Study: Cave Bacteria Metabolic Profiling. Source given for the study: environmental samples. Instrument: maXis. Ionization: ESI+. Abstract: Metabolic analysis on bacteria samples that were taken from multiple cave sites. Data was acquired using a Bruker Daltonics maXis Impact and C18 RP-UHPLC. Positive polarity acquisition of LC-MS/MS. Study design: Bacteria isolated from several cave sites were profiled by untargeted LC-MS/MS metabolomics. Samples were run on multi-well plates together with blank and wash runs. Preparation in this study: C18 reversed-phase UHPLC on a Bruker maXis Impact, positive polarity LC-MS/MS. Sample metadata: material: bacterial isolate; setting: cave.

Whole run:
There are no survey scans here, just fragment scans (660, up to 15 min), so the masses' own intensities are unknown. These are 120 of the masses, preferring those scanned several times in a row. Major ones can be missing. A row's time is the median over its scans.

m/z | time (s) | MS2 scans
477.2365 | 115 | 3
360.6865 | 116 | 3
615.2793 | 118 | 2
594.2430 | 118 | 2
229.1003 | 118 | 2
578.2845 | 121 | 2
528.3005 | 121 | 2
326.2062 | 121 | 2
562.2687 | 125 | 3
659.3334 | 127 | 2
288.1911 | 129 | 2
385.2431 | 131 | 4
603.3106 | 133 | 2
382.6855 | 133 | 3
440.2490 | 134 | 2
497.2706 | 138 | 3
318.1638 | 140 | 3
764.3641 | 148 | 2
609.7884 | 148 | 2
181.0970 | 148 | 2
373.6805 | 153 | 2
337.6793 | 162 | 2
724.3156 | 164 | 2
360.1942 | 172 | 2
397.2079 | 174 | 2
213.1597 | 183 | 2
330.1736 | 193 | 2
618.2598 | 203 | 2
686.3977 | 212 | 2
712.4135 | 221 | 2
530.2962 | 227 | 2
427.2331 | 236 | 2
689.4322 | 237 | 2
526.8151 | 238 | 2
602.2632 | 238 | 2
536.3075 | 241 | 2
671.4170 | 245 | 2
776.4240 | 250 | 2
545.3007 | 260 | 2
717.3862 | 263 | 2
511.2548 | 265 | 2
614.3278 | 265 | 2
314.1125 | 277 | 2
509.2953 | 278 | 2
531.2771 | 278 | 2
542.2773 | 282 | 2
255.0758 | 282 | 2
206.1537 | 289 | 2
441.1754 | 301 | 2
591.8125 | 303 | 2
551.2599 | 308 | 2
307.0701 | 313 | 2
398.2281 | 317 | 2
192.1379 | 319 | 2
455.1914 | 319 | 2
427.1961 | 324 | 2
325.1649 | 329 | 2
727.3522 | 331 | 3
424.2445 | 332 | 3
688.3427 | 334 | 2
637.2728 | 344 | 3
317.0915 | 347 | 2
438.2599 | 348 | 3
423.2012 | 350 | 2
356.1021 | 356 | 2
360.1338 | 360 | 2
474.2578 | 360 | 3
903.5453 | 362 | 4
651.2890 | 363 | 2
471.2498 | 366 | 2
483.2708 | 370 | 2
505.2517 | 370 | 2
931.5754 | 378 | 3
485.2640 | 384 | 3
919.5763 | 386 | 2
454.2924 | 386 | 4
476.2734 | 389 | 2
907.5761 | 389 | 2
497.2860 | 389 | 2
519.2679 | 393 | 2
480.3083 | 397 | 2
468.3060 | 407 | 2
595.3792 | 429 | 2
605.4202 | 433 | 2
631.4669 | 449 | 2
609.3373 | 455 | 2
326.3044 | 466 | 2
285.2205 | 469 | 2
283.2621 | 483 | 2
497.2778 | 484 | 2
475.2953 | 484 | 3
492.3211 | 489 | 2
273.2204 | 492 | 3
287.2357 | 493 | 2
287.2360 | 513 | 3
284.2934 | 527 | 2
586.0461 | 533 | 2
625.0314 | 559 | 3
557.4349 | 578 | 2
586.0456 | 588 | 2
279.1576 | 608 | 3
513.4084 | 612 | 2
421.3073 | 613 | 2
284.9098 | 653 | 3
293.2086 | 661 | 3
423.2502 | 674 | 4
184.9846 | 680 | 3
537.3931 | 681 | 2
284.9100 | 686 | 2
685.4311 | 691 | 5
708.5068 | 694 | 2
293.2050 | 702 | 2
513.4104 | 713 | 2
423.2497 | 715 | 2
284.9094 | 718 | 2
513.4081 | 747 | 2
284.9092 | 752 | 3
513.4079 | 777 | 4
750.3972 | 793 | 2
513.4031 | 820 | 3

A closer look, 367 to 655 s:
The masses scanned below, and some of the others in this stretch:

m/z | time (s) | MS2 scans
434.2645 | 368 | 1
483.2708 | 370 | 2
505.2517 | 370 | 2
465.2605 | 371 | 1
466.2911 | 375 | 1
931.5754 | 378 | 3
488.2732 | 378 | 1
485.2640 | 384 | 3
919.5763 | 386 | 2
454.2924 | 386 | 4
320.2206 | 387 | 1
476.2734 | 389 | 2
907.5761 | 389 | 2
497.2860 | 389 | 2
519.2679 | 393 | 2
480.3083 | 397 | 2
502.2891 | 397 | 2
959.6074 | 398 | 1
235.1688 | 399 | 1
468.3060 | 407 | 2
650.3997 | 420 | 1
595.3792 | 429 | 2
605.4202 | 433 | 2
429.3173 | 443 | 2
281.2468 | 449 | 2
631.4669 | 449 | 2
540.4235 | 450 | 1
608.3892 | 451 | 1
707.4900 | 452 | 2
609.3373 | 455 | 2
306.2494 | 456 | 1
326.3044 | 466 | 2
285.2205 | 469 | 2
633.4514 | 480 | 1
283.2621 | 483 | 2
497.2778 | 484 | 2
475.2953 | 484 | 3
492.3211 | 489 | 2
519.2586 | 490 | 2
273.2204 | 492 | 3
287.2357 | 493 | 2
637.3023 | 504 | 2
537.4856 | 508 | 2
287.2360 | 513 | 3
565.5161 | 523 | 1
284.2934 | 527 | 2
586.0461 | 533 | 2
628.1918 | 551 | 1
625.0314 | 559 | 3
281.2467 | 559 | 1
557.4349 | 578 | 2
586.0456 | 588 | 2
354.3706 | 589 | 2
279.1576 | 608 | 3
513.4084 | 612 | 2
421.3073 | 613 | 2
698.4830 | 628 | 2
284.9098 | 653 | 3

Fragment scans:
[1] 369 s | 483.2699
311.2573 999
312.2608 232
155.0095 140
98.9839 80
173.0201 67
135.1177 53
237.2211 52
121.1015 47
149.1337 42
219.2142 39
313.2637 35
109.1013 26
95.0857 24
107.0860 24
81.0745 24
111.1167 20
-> Ion C22H44O9P+, likely [M+H]+ of C22H43O9P; structure open.
Peaks: 311.2573: C19H35O3+; 237.2211: C16H29O+; 173.0201: C3H10O6P+; 155.0095: C3H8O5P+; 149.1337: C11H17+; 135.1177: C10H15+; 121.1015: C9H13+; 98.9839: H4O4P+

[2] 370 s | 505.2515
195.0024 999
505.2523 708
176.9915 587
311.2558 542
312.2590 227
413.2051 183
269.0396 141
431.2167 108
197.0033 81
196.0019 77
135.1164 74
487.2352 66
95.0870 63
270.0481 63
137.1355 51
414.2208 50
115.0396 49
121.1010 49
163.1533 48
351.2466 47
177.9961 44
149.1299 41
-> Comes out with scan 1, and together they fit one molecule, C22H43O9P, as [M+H]+ there and [M+Na]+ here. [M+Na]+ of LPG 16:1, C22H43O9P.
Peaks: 505.2523: precursor; 195.0024: C3H9NaO6P+; 176.9915: C3H7NaO5P+; 121.1010: C9H13+; 115.0396: C5H7O3+; 95.0870: C7H11+

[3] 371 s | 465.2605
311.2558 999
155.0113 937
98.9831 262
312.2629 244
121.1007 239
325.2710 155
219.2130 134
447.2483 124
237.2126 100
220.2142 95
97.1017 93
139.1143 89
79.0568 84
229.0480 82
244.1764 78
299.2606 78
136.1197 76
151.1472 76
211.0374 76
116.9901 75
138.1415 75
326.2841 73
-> Appears at about the same time as scan 1, and together they fit one molecule, C22H43O9P, as [M+H]+ there and [M+H-H2O]+ here. That would make the ion C22H42O8P+.
Peaks: 447.2483: C22H40O7P+ loss of H2O; 325.2710: C20H37O3+; 311.2558: C19H35O3+; 299.2606: C18H35O3+; 219.2130: C16H27+; 151.1472: C11H19+; 121.1007: C9H13+; 98.9831: H4O4P+; 97.1017: C7H13+

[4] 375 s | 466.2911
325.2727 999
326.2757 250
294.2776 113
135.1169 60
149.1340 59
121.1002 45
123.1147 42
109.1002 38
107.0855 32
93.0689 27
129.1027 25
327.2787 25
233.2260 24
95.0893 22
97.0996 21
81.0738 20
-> Lipid: LPE 17:1 (C22H44NO7P, [M+H]+).
Peaks: 325.2727: C20H37O3+; 294.2776: C19H36NO+; 149.1340: C11H17+; 135.1169: C10H15+; 121.1002: C9H13+

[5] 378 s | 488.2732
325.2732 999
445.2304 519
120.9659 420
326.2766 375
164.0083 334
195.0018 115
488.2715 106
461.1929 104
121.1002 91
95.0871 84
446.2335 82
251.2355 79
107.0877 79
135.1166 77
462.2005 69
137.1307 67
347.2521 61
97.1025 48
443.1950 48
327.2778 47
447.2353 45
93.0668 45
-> Elutes with scan 4, and together they fit one molecule, C22H44NO7P, as [M+H]+ there and [M+Na]+ here. So this ion is probably C22H44NNaO7P+.
Peaks: 488.2715: precursor; 445.2304: C20H39NaO7P+ loss of C2H5N; 347.2521: C20H36NaO3+; 164.0083: C2H8NNaO4P+; 135.1166: C10H15+; 97.1025: C7H13+; 95.0871: C7H11+

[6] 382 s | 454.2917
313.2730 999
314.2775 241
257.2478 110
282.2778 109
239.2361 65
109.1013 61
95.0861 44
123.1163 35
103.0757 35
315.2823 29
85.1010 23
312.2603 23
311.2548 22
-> [M+H]+ of LPE 16:0, C21H44NO7P (rule-based lipid annotation).
Peaks: 313.2730: C19H37O3+; 282.2778: C18H36NO+; 257.2478: C16H33O2+; 239.2361: C16H31O+; 109.1013: C8H13+; 95.0861: C7H11+

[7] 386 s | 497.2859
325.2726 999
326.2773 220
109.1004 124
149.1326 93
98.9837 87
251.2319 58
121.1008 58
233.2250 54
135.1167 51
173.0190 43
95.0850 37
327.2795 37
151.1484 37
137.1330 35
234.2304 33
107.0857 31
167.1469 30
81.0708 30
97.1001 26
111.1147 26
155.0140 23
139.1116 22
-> Ion C23H46O9P+, likely [M+H]+ of C23H45O9P; structure open.
Peaks: 325.2726: C20H37O3+; 233.2250: C17H29+; 173.0190: C3H10O6P+; 149.1326: C11H17+; 135.1167: C10H15+; 121.1008: C9H13+; 109.1004: C8H13+; 98.9837: H4O4P+

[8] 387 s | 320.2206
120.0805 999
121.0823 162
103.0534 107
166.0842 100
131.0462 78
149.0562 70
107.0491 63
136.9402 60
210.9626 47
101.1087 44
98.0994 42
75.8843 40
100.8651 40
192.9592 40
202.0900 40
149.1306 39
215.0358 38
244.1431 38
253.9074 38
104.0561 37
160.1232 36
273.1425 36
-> Ion C19H30NO3+, likely [M+H]+ of C19H29NO3; structure open.
Peaks: 120.0805: C8H10N+; 107.0491: C7H7O+; 103.0534: C8H7+

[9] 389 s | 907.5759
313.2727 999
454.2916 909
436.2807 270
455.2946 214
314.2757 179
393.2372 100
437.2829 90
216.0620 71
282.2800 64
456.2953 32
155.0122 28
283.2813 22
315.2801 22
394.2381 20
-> Appears at about the same time as scan 6, and together they fit one molecule, C21H44NO7P, as [M+H]+ there and [2M+H]+ here. So this ion is probably C42H89N2O14P2+.
Peaks: 313.2727: C19H37O3+; 282.2800: C18H36NO+; 216.0620: C5H15NO6P+

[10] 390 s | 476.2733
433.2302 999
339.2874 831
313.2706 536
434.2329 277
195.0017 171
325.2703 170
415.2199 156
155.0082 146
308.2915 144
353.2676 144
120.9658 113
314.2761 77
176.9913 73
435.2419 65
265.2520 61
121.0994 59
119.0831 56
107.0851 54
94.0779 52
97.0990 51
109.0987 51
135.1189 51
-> Appears at about the same time as scan 6, and the two masses fit one molecule, C21H44NO7P, as [M+H]+ there and [M+Na]+ here. So this ion is probably C21H44NNaO7P+.
Peaks: 433.2302: C19H39NaO7P+ loss of C2H5N; 415.2199: C19H37NaO6P+ loss of C2H7NO; 353.2676: C19H38NaO4+; 339.2874: C19H40NaO3+; 313.2706: C19H37O3+; 176.9913: C3H7NaO5P+

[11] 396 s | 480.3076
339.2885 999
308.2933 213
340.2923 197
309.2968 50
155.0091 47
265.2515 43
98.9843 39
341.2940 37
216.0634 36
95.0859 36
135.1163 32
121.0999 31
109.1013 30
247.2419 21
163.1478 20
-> lysophosphatidylethanolamine; LPE 18:1; C23H46NO7P; [M+H]+.
Peaks: 339.2885: C21H39O3+; 308.2933: C20H38NO+; 265.2515: C18H33O+; 155.0091: C3H8O5P+

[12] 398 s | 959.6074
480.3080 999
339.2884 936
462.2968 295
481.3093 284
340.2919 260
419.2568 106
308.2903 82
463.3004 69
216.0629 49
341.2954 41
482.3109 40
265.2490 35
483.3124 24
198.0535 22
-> Comes out with scan 11, and the two masses fit one molecule, C23H46NO7P, as [M+H]+ there and [2M+H]+ here. That would make the ion C46H93N2O14P2+.
Peaks: 339.2884: C21H39O3+; 216.0629: C5H15NO6P+

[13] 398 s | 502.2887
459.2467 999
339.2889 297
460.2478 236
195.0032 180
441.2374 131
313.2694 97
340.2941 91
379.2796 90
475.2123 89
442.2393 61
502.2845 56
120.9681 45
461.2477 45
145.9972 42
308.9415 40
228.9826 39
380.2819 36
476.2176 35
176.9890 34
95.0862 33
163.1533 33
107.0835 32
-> Elutes with scan 11, and the two masses fit one molecule, C23H46NO7P, as [M+H]+ there and [M+Na]+ here. C23H46NO7P, [M+Na]+: LPE 18:1 or an isomer (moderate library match).
Peaks: 459.2467: C21H41NaO7P+ loss of C2H5N; 441.2374: C21H39NaO6P+ loss of C2H7NO; 379.2796: C21H40NaO4+; 145.9972: C2H6NNaO3P+; 120.9681: C2H2O4P+; 95.0862: C7H11+

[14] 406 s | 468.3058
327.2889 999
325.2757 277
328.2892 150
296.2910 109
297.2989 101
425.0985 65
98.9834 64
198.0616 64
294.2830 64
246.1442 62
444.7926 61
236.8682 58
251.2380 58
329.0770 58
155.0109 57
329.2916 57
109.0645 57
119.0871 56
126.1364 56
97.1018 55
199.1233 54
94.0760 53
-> [M+H]+ of LPE 17:0, C22H46NO7P (rule-based lipid annotation).
Peaks: 327.2889: C20H39O3+; 325.2757: C20H37O3+; 251.2380: C17H31O+; 155.0109: C3H8O5P+; 119.0871: C9H11+; 109.0645: C7H9O+; 98.9834: H4O4P+; 97.1018: C7H13+

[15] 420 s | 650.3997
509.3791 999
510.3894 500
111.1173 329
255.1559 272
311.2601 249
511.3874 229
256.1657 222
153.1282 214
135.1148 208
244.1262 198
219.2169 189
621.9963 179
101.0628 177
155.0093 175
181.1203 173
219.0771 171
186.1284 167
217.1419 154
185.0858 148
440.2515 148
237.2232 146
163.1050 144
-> Ion formula probably C32H61NO10P+.
Peaks: 510.3894: C26H57NO6P+; 311.2601: C19H35O3+; 256.1657: C10H27NO4P+; 237.2232: C16H29O+; 219.0771: C9H16O4P+; 217.1419: C11H21O4+; 186.1284: C13H16N+; 181.1203: C11H17O2+; 155.0093: C3H8O5P+; 153.1282: C10H17O+; 111.1173: C8H15+

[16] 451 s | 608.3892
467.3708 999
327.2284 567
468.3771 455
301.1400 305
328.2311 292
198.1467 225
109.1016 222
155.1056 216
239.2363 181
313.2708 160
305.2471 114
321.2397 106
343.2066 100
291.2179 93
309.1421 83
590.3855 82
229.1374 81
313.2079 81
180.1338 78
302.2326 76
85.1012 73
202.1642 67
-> Likely the lipid PE 25:1;O (C30H58NO9P, [M+H]+).
Peaks: 590.3855: C30H57NO8P+ loss of H2O; 467.3708: C28H51O5+; 343.2066: C18H32O4P+; 321.2397: C20H33O3+; 313.2708: C19H37O3+; 305.2471: C20H33O2+; 302.2326: C16H32NO4+; 301.1400: C11H26O7P+; 291.2179: C15H31O5+; 239.2363: C16H31O+; 198.1467: C11H20NO2+; 155.1056: C9H15O2+; 109.1016: C8H13+; 85.1012: C6H13+

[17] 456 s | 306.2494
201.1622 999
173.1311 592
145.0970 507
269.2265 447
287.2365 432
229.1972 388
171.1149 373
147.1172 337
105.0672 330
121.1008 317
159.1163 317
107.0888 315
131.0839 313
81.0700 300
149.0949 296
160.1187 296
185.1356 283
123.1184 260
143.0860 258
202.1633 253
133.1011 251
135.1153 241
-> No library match. Formula: undetermined.

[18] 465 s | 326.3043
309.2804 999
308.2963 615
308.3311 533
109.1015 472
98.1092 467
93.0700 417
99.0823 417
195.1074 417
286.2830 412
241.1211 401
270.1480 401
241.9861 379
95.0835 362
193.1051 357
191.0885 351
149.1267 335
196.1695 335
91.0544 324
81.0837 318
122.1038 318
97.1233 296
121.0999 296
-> Ion formula C20H40NO2+; adduct and structure open. Much of the strong signal is not assigned to this ion.

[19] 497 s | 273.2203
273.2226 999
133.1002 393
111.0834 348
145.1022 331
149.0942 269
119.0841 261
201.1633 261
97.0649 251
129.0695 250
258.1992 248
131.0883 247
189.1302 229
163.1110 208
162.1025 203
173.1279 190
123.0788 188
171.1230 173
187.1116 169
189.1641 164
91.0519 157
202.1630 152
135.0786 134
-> Ion formula C19H29O+; adduct and structure open.
Peaks: 273.2226: precursor; 201.1633: C15H21+ loss of C4H8O; 189.1641: C14H21+ loss of C5H8O; 187.1116: C13H15O+ loss of C6H14; 163.1110: C11H15O+; 145.1022: C11H13+; 135.0786: C9H11O+; 133.1002: C10H13+; 129.0695: C10H9+; 123.0788: C8H11O+; 119.0841: C9H11+; 97.0649: C6H9O+

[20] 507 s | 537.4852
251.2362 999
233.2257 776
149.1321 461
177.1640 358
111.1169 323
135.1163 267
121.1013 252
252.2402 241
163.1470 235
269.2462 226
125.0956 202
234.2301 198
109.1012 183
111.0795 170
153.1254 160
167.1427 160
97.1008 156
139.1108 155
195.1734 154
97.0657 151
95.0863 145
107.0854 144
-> Ion formula C34H65O4+; adduct and structure open.
Peaks: 269.2462: C17H33O2+; 251.2362: C17H31O+; 233.2257: C17H29+; 195.1734: C13H23O+; 177.1640: C13H21+; 167.1427: C11H19O+; 163.1470: C12H19+; 149.1321: C11H17+; 139.1108: C9H15O+; 135.1163: C10H15+; 125.0956: C8H13O+; 121.1013: C9H13+; 111.1169: C8H15+; 111.0795: C7H11O+; 109.1012: C8H13+; 107.0854: C8H11+; 97.1008: C7H13+; 97.0657: C6H9O+; 95.0863: C7H11+

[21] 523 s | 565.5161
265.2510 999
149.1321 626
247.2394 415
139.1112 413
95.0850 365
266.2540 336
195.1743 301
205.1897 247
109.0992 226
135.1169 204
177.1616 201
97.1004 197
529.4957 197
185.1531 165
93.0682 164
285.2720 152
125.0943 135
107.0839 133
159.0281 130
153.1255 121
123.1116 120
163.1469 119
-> Ion formula C36H69O4+; adduct and structure open. Likely class: Fatty Acyls.
Peaks: 529.4957: C36H65O2+ loss of 2 H2O; 265.2510: C18H33O+; 247.2394: C18H31+; 195.1743: C13H23O+; 185.1531: C11H21O2+; 163.1469: C12H19+; 149.1321: C11H17+; 139.1112: C9H15O+; 135.1169: C10H15+; 125.0943: C8H13O+; 107.0839: C8H11+; 97.1004: C7H13+; 95.0850: C7H11+; 93.0682: C7H9+

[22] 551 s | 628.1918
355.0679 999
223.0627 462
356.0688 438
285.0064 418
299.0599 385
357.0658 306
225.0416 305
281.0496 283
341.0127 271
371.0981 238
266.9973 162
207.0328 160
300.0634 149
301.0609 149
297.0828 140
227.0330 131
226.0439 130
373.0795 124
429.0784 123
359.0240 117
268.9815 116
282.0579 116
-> Level 4: C27H34NO16+.
Peaks: 371.0981: C16H19O10+; 359.0240: C13H11O12+; 357.0658: C11H17O13+; 341.0127: C13H9O11+; 299.0599: C9H15O11+; 297.0828: C10H17O10+; 281.0496: C9H13O10+; 266.9973: C7H7O11+; 227.0330: C13H7O4+

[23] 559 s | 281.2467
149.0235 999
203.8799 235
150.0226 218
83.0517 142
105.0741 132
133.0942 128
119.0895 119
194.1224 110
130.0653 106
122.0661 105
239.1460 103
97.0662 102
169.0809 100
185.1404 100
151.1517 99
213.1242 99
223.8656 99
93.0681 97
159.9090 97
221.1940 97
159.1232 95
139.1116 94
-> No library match. Formula: undetermined.

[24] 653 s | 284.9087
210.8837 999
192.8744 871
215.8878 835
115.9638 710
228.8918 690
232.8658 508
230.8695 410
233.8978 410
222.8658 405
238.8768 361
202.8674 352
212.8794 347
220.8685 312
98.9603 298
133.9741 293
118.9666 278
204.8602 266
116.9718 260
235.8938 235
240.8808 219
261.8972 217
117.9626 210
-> Reads as inorganic or metal-containing ion.

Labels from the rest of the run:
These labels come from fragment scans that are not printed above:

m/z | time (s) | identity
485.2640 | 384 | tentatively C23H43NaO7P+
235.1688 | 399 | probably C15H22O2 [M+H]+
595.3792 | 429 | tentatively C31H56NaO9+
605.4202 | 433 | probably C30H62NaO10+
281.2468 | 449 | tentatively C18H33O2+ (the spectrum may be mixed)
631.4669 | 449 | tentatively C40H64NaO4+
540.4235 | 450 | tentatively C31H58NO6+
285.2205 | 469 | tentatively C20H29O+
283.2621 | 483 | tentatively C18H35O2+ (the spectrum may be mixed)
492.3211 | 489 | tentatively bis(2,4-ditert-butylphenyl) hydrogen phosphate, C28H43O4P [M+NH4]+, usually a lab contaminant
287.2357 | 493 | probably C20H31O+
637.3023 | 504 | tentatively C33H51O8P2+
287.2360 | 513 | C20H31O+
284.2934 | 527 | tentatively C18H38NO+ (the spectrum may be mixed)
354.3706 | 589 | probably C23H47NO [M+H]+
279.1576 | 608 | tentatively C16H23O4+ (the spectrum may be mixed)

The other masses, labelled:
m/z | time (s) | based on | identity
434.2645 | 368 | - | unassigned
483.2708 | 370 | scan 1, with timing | probably [M+H]+ of the molecule that gives 505.2517 (LPG 16:1)
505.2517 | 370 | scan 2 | LPG 16:1, C22H43O9P [M+Na]+
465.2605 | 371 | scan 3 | tentatively C22H42O8P+
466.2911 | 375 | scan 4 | LPE 17:1, C22H44NO7P [M+H]+
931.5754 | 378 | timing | probably [2M+H]+ of the molecule that gives 466.2911 (LPE 17:1)
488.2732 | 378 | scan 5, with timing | probably [M+Na]+ of the molecule that gives 466.2911 (LPE 17:1)
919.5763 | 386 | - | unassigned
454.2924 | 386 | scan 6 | LPE 16:0, C21H44NO7P [M+H]+
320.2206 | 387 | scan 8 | probably C19H29NO3 [M+H]+
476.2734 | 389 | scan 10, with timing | probably [M+Na]+ of the molecule that gives 454.2924 (LPE 16:0)
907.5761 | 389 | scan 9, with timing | probably [2M+H]+ of the molecule that gives 454.2924 (LPE 16:0)
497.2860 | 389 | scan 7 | probably C23H45O9P [M+H]+
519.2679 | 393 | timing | probably [M+Na]+ of the molecule that gives 497.2860 (C23H45O9P)
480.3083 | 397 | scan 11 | LPE 18:1, C23H46NO7P [M+H]+
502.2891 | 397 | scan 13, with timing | probably [M+Na]+ of the molecule that gives 480.3083 (LPE 18:1)
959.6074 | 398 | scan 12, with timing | probably [2M+H]+ of the molecule that gives 480.3083 (LPE 18:1)
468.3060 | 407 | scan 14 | LPE 17:0, C22H46NO7P [M+H]+
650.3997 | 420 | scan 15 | tentatively C32H61NO10P+
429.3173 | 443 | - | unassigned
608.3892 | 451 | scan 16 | likely PE 25:1;O, C30H58NO9P [M+H]+
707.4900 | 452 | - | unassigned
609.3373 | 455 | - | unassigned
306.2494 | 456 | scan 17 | unassigned
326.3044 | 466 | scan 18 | probably C20H40NO2+ (the spectrum may be mixed)
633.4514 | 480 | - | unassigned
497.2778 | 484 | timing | probably [M+Na]+ of the molecule that gives 492.3211 (C28H43O4P), usually a lab contaminant
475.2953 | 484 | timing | probably [M+H]+ of the molecule that gives 492.3211 (C28H43O4P), usually a lab contaminant
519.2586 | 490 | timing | probably [M+2Na-H]+ of the molecule that gives 492.3211 (C28H43O4P), usually a lab contaminant
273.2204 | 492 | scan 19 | C19H29O+
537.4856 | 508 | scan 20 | C34H65O4+
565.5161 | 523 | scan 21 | C36H69O4+
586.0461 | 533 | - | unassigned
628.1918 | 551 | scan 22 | C27H34NO16+
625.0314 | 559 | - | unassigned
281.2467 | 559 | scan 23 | unassigned
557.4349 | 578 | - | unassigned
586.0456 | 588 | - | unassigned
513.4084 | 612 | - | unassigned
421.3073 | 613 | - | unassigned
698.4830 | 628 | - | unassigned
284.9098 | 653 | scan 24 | probably an inorganic or metal-containing ion

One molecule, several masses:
- At 370 s, 2 masses probably come from one molecule, LPG 16:1 (C22H43O9P): 505.2517 [M+Na]+ and 483.2708 [M+H]+.
- At 375 s, 3 masses probably come from one molecule, LPE 17:1 (C22H44NO7P): 466.2911 [M+H]+, 488.2732 [M+Na]+ and 931.5754 [2M+H]+.
- At 386 s, 3 masses probably come from one molecule, LPE 16:0 (C21H44NO7P): 454.2924 [M+H]+, 476.2734 [M+Na]+ and 907.5761 [2M+H]+.
- At 389 s, 2 masses probably come from one molecule, C23H45O9P: 497.2860 [M+H]+ and 519.2679 [M+Na]+.
- At 397 s, 3 masses probably come from one molecule, LPE 18:1 (C23H46NO7P): 480.3083 [M+H]+, 502.2891 [M+Na]+ and 959.6074 [2M+H]+.
- At 489 s, 4 masses probably come from one molecule, tentatively bis(2,4-ditert-butylphenyl) hydrogen phosphate (C28H43O4P), usually a lab contaminant: 492.3211 [M+NH4]+, 475.2953 [M+H]+, 497.2778 [M+Na]+ and 519.2586 [M+2Na-H]+.